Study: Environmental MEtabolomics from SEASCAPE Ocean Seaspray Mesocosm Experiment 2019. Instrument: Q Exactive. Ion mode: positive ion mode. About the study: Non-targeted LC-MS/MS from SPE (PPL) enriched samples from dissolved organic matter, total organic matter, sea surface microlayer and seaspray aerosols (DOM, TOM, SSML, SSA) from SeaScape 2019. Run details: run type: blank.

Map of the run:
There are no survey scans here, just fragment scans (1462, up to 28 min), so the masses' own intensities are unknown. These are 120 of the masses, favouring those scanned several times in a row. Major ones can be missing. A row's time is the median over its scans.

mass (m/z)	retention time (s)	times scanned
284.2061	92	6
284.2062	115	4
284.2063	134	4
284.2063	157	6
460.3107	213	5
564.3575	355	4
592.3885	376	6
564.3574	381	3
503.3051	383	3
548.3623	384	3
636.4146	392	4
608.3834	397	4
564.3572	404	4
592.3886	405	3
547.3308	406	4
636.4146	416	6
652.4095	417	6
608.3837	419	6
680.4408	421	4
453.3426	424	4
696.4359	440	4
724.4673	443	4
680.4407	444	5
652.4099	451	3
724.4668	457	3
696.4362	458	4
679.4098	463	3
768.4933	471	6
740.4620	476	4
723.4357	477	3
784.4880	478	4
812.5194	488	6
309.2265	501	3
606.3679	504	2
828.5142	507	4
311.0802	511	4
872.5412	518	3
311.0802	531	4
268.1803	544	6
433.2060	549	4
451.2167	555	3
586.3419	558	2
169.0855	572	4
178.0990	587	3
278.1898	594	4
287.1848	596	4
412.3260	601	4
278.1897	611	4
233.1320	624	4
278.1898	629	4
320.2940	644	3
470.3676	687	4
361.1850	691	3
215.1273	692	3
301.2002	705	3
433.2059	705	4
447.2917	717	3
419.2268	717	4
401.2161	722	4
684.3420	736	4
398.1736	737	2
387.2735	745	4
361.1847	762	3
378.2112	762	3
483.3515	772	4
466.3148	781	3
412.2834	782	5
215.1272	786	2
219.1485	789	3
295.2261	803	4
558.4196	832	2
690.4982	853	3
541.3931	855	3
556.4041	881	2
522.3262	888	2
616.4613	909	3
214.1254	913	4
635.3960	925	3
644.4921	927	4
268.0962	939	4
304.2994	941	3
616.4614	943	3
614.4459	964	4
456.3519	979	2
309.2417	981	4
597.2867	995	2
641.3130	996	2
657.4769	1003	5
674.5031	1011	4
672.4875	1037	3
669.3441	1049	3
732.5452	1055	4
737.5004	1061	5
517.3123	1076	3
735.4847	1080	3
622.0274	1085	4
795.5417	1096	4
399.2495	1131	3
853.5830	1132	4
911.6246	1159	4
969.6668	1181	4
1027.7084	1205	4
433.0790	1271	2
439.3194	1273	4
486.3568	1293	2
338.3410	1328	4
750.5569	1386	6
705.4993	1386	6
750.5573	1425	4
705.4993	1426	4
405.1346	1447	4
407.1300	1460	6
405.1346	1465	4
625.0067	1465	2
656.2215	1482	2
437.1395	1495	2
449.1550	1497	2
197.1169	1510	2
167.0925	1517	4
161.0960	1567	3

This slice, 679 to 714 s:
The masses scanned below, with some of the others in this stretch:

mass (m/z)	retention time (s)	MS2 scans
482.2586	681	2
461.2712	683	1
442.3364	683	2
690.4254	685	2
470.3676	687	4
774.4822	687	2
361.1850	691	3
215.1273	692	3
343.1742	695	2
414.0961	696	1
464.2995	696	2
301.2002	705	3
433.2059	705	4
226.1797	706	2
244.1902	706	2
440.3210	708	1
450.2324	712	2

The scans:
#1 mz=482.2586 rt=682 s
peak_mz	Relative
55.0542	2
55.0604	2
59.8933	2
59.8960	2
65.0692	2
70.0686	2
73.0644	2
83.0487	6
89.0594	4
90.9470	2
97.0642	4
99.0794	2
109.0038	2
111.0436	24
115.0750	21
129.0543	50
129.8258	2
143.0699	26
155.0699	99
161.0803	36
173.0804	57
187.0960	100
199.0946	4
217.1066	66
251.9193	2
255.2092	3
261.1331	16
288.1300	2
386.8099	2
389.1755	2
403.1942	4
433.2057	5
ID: Ion C21H40NO11+, likely [M+NH4]+ of C21H36O11; structure open.
Peak assignments:
- 83.0487: C5H7O+
- 89.0594: C4H9O2+
- 97.0642: C6H9O+
- 111.0436: C6H7O2+
- 115.0750: C6H11O2+
- 129.0543: C6H9O3+
- 143.0699: C7H11O3+
- 155.0699: C8H11O3+
- 161.0803: C7H13O4+
- 173.0804: C8H13O4+
- 187.0960: C9H15O4+
- 217.1066: C10H17O5+
- 261.1331: C12H21O6+
- 403.1942: C19H31O9+
- 433.2057: C20H33O10+

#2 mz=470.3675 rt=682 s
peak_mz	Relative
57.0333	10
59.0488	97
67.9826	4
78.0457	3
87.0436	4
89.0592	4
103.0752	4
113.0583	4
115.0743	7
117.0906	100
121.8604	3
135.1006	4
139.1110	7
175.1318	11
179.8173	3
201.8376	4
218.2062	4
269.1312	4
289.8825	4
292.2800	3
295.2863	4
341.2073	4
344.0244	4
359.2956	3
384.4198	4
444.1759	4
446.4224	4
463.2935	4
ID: Ion C23H52NO8+, likely [M+NH4]+ of C23H48O8; structure open. Likely class: Organooxygen compounds.
Structure candidates for C23H48O8 [M+NH4]+, most likely first:
- CCOCC(C)OCC(C)OCC(C)OCC(C)OCC(C)OCC(C)OCC(C)O (0.19)
- CCOC(C)COC(C)COC(C)COC(C)COC(C)COC(C)COC(C)CO (0.18)
- none of these (0.63)
Peak assignments:
- 57.0333: C3H5O+
- 59.0488: C3H7O+
- 87.0436: C4H7O2+
- 89.0592: C4H9O2+
- 115.0743: C6H11O2+
- 117.0906: C6H13O2+
- 135.1006: C6H15O3+
- 139.1110: C9H15O+
- 175.1318: C9H19O3+

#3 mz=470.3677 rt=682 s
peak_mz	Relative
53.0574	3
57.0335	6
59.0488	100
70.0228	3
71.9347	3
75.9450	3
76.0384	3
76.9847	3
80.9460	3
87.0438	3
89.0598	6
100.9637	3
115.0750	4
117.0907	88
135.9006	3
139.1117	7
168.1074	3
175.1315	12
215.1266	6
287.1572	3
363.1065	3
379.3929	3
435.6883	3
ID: Ion C23H52NO8+, likely [M+NH4]+ of C23H48O8; structure open. Likely class: Organooxygen compounds.
Structure candidates for C23H48O8 [M+NH4]+, most likely first:
- CCOCC(C)OCC(C)OCC(C)OCC(C)OCC(C)OCC(C)OCC(C)O (0.19)
- CCOC(C)COC(C)COC(C)COC(C)COC(C)COC(C)COC(C)CO (0.18)
- none of these (0.63)
Peak assignments:
- 57.0335: C3H5O+
- 59.0488: C3H7O+
- 89.0598: C4H9O2+
- 117.0907: C6H13O2+
- 139.1117: C9H15O+
- 175.1315: C9H19O3+
- 215.1266: C11H19O4+

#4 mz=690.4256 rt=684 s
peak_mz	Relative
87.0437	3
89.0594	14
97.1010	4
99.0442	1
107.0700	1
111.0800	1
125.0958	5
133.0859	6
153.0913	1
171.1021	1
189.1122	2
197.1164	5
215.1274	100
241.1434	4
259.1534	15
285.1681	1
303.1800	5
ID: Ion C31H64NO15+, likely [M+NH4]+ of C31H60O15; structure open.
Structure candidates for C31H60O15 [M+NH4]+, most likely first:
- O=C(O)CCCCCCCC(=O)OCCOCCOCCOCCOCCOCCOCCOCCOCCOCCOCCO (in silico) (0.20)
- none of these (0.80)
Peak assignments:
- 89.0594: C4H9O2+
- 97.1010: C7H13+
- 125.0958: C8H13O+
- 133.0859: C6H13O3+
- 197.1164: C11H17O3+
- 215.1274: C11H19O4+
- 259.1534: C13H23O5+
- 303.1800: C15H27O6+

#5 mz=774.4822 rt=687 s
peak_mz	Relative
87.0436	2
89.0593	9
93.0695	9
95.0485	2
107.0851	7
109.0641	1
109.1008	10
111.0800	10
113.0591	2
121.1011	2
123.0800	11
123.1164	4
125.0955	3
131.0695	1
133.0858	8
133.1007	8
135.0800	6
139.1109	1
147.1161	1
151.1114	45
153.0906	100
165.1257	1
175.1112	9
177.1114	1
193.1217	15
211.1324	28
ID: Fragments with one fitting formula: 153.0906 C9H13O2+, 151.1114 C10H15O+, 135.0800 C9H11O+, 133.1007 C10H13+, 133.0858 C6H13O3+, 123.0800 C8H11O+, 111.0800 C7H11O+, 109.1008 C8H13+, 107.0851 C8H11+, 93.0695 C7H9+, 89.0593 C4H9O2+. No confident formula. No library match.

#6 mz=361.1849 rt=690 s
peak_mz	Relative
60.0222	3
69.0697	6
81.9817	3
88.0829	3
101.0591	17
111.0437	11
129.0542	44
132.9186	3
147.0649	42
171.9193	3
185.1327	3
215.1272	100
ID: Ion C17H29O8+, likely [M+H]+ of C17H28O8; structure open. Likely class: Carboxylic acids and derivatives.
Structure candidates for C17H28O8 [M+H]+, most likely first:
- CC(C)(COC(=O)CCCCC(=O)O)COC(=O)CCCCC(=O)O (0.46)
- 6-[5-(5-carboxypentanoyloxy)pentoxy]-6-oxohexanoic acid, O=C(O)CCCCC(=O)OCCCCCOC(=O)CCCCC(=O)O (0.10)
- 6-[3-(5-carboxypentanoyloxy)pentoxy]-6-oxohexanoic acid, CCC(CCOC(=O)CCCCC(=O)O)OC(=O)CCCCC(=O)O (0.09)
- 6-[2-(5-carboxypentanoyloxy)pentoxy]-6-oxohexanoic acid, CCCC(COC(=O)CCCCC(=O)O)OC(=O)CCCCC(=O)O (0.05)
- 6-[4-(5-carboxypentanoyloxy)pentoxy]-6-oxohexanoic acid, CC(CCCOC(=O)CCCCC(=O)O)OC(=O)CCCCC(=O)O (0.04)
- none of these (0.26)
Peak assignments:
- 69.0697: C5H9+
- 101.0591: C5H9O2+
- 111.0437: C6H7O2+
- 129.0542: C6H9O3+
- 147.0649: C6H11O4+
- 215.1272: C11H19O4+

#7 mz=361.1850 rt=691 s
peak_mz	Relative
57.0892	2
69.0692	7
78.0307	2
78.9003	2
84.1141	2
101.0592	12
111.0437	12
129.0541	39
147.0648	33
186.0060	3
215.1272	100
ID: Composition C17H29O8+; not identified further. Likely class: Carboxylic acids and derivatives.
Peak assignments:
- 69.0692: C5H9+
- 101.0592: C5H9O2+
- 111.0437: C6H7O2+
- 129.0541: C6H9O3+
- 147.0648: C6H11O4+
- 215.1272: C11H19O4+

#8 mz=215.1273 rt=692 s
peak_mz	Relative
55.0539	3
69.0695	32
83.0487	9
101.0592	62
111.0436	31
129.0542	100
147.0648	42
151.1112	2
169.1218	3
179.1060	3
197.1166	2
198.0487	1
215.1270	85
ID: Composition C11H19O4+; not identified further.
Peak assignments:
- 69.0695: C5H9+
- 83.0487: C5H7O+
- 101.0592: C5H9O2+
- 111.0436: C6H7O2+
- 129.0542: C6H9O3+ loss of C5H10O
- 147.0648: C6H11O4+ loss of C5H8
- 215.1270: C11H19O4+ (precursor)

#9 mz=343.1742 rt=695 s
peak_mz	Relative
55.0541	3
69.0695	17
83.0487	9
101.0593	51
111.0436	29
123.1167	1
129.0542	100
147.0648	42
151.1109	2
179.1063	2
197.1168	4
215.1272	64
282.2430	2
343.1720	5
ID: Appears at about the same time as scan 6, and together they fit one molecule, C17H28O8, as [M+H]+ there and [M+H-H2O]+ here. That would make the ion C17H27O7+.
Peak assignments:
- 69.0695: C5H9+
- 83.0487: C5H7O+
- 101.0593: C5H9O2+
- 111.0436: C6H7O2+
- 129.0542: C6H9O3+
- 147.0648: C6H11O4+
- 197.1168: C11H17O3+
- 215.1272: C11H19O4+
- 343.1720: C17H27O7+ (precursor)

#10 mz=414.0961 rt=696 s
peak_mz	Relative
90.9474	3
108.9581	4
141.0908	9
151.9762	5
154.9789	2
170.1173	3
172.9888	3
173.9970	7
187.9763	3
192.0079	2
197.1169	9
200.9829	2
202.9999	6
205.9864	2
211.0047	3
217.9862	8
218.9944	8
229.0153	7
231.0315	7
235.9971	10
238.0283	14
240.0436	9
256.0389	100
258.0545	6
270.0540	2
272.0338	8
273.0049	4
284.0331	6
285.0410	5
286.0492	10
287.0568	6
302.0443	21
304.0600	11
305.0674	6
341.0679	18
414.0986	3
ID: Reads as iron adduct ion (FeC17H26O8+).

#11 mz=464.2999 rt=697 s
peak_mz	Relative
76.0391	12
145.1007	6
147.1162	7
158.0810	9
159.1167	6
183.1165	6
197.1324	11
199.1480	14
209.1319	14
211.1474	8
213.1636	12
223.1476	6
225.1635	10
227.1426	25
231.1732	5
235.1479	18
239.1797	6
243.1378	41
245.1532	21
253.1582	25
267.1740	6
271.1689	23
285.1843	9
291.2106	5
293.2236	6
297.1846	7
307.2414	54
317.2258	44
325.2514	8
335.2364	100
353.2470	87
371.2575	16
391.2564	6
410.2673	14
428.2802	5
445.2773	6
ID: Ion C26H42NO6+, likely [M+H]+ of C26H41NO6; structure open. Likely class: Steroids and steroid derivatives.
Structure candidates for C26H41NO6 [M+H]+, most likely first:
- 7-oxo-glycodeoxycholate, CC(CCC(=O)NCC(=O)O)C1CCC2C3C(=O)CC4CC(O)CCC4(C)C3CC(O)C12C (0.50)
- none of these (0.50)
Peak assignments:
- 76.0391: C2H6NO2+
- 145.1007: C11H13+
- 147.1162: C11H15+
- 158.0810: C7H12NO3+
- 159.1167: C12H15+
- 183.1165: C14H15+
- 197.1324: C15H17+
- 199.1480: C15H19+
- 209.1319: C16H17+
- 211.1474: C16H19+
- 213.1636: C16H21+
- 223.1476: C17H19+
- 225.1635: C17H21+
- 227.1426: C16H19O+
- 231.1732: C16H23O+
- 235.1479: C18H19+
- 239.1797: C18H23+
- 243.1378: C16H19O2+
- 245.1532: C16H21O2+
- 253.1582: C18H21O+
- 271.1689: C18H23O2+
- 285.1843: C19H25O2+
- 307.2414: C23H31+
- 317.2258: C24H29+
- 325.2514: C23H33O+
- 335.2364: C24H31O+
- 353.2470: C24H33O2+
- 371.2575: C24H35O3+ loss of C2H7NO3
- 410.2673: C26H36NO3+ loss of 3 H2O

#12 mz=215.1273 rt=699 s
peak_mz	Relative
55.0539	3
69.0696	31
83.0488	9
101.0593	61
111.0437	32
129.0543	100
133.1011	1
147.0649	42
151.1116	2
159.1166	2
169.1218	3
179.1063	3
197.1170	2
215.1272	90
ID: Composition C11H19O4+; not identified further.
Peak assignments:
- 69.0696: C5H9+
- 83.0488: C5H7O+
- 101.0593: C5H9O2+
- 111.0437: C6H7O2+
- 129.0543: C6H9O3+ loss of C5H10O
- 147.0649: C6H11O4+ loss of C5H8
- 215.1272: C11H19O4+ (precursor)

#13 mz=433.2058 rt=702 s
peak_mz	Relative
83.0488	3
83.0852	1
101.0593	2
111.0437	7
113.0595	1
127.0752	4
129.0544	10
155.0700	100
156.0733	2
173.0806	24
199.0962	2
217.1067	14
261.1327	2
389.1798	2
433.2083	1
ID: [M+H]+ of C20H32O10; a weak lead is 1,4,7,14,17,20-hexaoxacyclohexacosane-8,13,21,26-tetrone, O=C1CCCCC(=O)OCCOCCOC(=O)CCCCC(=O)OCCOCCO1 or something close to it.
Structure candidates for C20H32O10 [M+H]+, most likely first:
- 1,4,7,14,17,20-hexaoxacyclohexacosane-8,13,21,26-tetrone, O=C1CCCCC(=O)OCCOCCOC(=O)CCCCC(=O)OCCOCCO1 (0.45)
- none of these (0.55)
Peak assignments:
- 111.0437: C6H7O2+
- 129.0544: C6H9O3+
- 155.0700: C8H11O3+
- 173.0806: C8H13O4+
- 217.1067: C10H17O5+
- 433.2083: C20H33O10+ (precursor)

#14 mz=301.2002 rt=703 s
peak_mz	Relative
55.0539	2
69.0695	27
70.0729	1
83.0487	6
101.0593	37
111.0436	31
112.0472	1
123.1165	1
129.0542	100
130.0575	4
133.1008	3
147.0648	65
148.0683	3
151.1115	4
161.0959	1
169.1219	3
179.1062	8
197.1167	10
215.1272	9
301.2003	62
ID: Composition C16H29O5+; not identified further.
Peak assignments:
- 69.0695: C5H9+
- 83.0487: C5H7O+
- 101.0593: C5H9O2+
- 111.0436: C6H7O2+
- 129.0542: C6H9O3+
- 147.0648: C6H11O4+
- 151.1115: C10H15O+
- 197.1167: C11H17O3+
- 215.1272: C11H19O4+ loss of C5H10O
- 301.2003: C16H29O5+ (precursor)

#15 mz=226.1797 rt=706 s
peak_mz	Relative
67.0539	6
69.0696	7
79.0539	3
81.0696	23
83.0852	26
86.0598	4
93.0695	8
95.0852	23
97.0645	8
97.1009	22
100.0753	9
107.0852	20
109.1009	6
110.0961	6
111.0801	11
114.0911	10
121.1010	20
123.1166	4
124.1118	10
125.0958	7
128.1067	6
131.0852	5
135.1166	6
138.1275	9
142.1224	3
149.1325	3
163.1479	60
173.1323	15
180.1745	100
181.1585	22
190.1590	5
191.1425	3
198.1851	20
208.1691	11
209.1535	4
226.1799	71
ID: Level 3: related to the [M+H-H2O]+ ion of Brassylic acid, O=C(O)CCCCCCCCCCCC(=O)O, with +HN -O (-0.9840 Da). 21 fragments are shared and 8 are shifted. Ion formula C13H24NO2+. The link is tentative.
Peak assignments:
- 79.0539: C6H7+
- 81.0696: C6H9+
- 83.0852: C6H11+
- 93.0695: C7H9+
- 95.0852: C7H11+
- 97.0645: C6H9O+
- 97.1009: C7H13+
- 100.0753: C5H10NO+
- 107.0852: C8H11+
- 109.1009: C8H13+
- 110.0961: C7H12N+
- 111.0801: C7H11O+
- 114.0911: C6H12NO+
- 121.1010: C9H13+
- 123.1166: C9H15+
- 124.1118: C8H14N+
- 125.0958: C8H13O+
- 128.1067: C7H14NO+ loss of C6H10O
- 131.0852: C10H11+
- 135.1166: C10H15+ loss of C3H9NO2
- 138.1275: C9H16N+ loss of C4H8O2
- 149.1325: C11H17+ loss of C2H7NO2
- 163.1479: C12H19+ loss of CH5NO2
- 173.1323: C13H17+ loss of 2 H2O + NH3
- 180.1745: C12H22N+ loss of CH2O2
- 181.1585: C12H21O+ loss of CH3NO
- 190.1590: C13H20N+ loss of 2 H2O
- 191.1425: C13H19O+ loss of H2O + NH3
- 208.1691: C13H22NO+ loss of H2O
- 209.1535: C13H21O2+ loss of NH3
- 226.1799: C13H24NO2+ (precursor)

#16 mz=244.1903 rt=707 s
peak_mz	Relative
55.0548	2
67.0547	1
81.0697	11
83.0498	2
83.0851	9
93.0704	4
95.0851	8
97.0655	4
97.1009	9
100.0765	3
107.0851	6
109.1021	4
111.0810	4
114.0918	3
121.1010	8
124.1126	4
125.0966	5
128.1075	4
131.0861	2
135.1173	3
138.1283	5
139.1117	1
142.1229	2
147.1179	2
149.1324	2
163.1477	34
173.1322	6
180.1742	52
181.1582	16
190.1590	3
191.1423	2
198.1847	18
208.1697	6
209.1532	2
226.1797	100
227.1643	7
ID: Ion C13H26NO3+, likely [M+H]+ of C13H25NO3; structure open.
Structure candidates for C13H25NO3 [M+H]+, most likely first:
- 13-amino-13-oxotridecanoic acid, NC(=O)CCCCCCCCCCCC(=O)O (in silico) (0.21)
- none of these (0.79)
Peak assignments:
- 81.0697: C6H9+
- 83.0851: C6H11+
- 93.0704: C7H9+
- 95.0851: C7H11+
- 97.1009: C7H13+
- 107.0851: C8H11+
- 111.0810: C7H11O+
- 121.1010: C9H13+
- 124.1126: C8H14N+
- 125.0966: C8H13O+
- 163.1477: C12H19+
- 173.1322: C13H17+
- 180.1742: C12H22N+ loss of CH2O2 + H2O
- 181.1582: C12H21O+ loss of CH5NO2
- 198.1847: C12H24NO+ loss of CH2O2
- 208.1697: C13H22NO+ loss of 2 H2O
- 226.1797: C13H24NO2+ loss of H2O
- 227.1643: C13H23O3+ loss of NH3

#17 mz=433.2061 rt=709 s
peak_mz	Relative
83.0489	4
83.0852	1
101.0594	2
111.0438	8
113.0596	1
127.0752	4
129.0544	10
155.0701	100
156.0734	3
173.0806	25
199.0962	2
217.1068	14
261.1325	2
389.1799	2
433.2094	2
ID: Composition C20H33O10+; not identified further. Likely class: Carboxylic acids and derivatives.
Peak assignments:
- 111.0438: C6H7O2+
- 129.0544: C6H9O3+
- 155.0701: C8H11O3+
- 173.0806: C8H13O4+
- 217.1068: C10H17O5+
- 433.2094: C20H33O10+ (precursor)

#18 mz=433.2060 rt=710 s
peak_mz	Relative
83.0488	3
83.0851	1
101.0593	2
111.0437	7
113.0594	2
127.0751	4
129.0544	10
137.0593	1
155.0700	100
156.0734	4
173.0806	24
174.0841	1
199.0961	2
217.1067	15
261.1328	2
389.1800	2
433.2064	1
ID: Composition C20H33O10+; not identified further.
Peak assignments:
- 111.0437: C6H7O2+
- 127.0751: C7H11O2+
- 129.0544: C6H9O3+
- 155.0700: C8H11O3+
- 173.0806: C8H13O4+
- 217.1067: C10H17O5+
- 433.2064: C20H33O10+ (precursor)

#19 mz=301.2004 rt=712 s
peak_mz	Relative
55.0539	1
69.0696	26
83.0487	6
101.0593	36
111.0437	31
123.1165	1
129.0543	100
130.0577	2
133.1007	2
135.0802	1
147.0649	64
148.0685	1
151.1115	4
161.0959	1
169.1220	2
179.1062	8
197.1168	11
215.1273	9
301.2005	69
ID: Composition C16H29O5+; not identified further.
Peak assignments:
- 69.0696: C5H9+
- 83.0487: C5H7O+
- 101.0593: C5H9O2+
- 111.0437: C6H7O2+
- 129.0543: C6H9O3+
- 147.0649: C6H11O4+
- 197.1168: C11H17O3+
- 215.1273: C11H19O4+ loss of C5H10O
- 301.2005: C16H29O5+ (precursor)

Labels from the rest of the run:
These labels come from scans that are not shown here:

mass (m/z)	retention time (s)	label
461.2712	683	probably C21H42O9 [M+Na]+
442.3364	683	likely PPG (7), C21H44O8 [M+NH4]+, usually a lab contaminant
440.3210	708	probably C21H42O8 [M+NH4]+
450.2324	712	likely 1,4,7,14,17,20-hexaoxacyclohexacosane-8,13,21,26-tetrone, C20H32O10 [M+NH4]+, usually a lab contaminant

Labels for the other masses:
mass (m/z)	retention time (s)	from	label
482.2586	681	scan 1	probably C21H36O11 [M+NH4]+
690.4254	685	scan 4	probably C31H60O15 [M+NH4]+
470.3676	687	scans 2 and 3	probably C23H48O8 [M+NH4]+
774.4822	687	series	probably an ethoxylated polymer, one of a series 44.026 Da apart in neutral mass
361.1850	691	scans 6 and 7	probably C17H28O8 [M+H]+
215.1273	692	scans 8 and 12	C11H19O4+
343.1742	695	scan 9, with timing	probably [M+H-H2O]+ of the molecule that gives 361.1850 (C17H28O8)
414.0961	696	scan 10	probably an iron adduct ion
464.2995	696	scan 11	probably C26H41NO6 [M+H]+
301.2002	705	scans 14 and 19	C16H29O5+
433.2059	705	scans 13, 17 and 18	tentatively 1,4,7,14,17,20-hexaoxacyclohexacosane-8,13,21,26-tetrone or an isomer, C20H32O10 [M+H]+, usually a lab contaminant
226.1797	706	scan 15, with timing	probably [M+H-H2O]+ of the molecule that gives 244.1902 (C13H25NO3)
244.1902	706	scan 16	probably C13H25NO3 [M+H]+

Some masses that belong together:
- At 691 s, 2 masses probably come from one molecule, C17H28O8: 361.1850 [M+H]+ and 343.1742 [M+H-H2O]+.
- At 706 s, 2 masses probably come from one molecule, C13H25NO3: 244.1902 [M+H]+ and 226.1797 [M+H-H2O]+.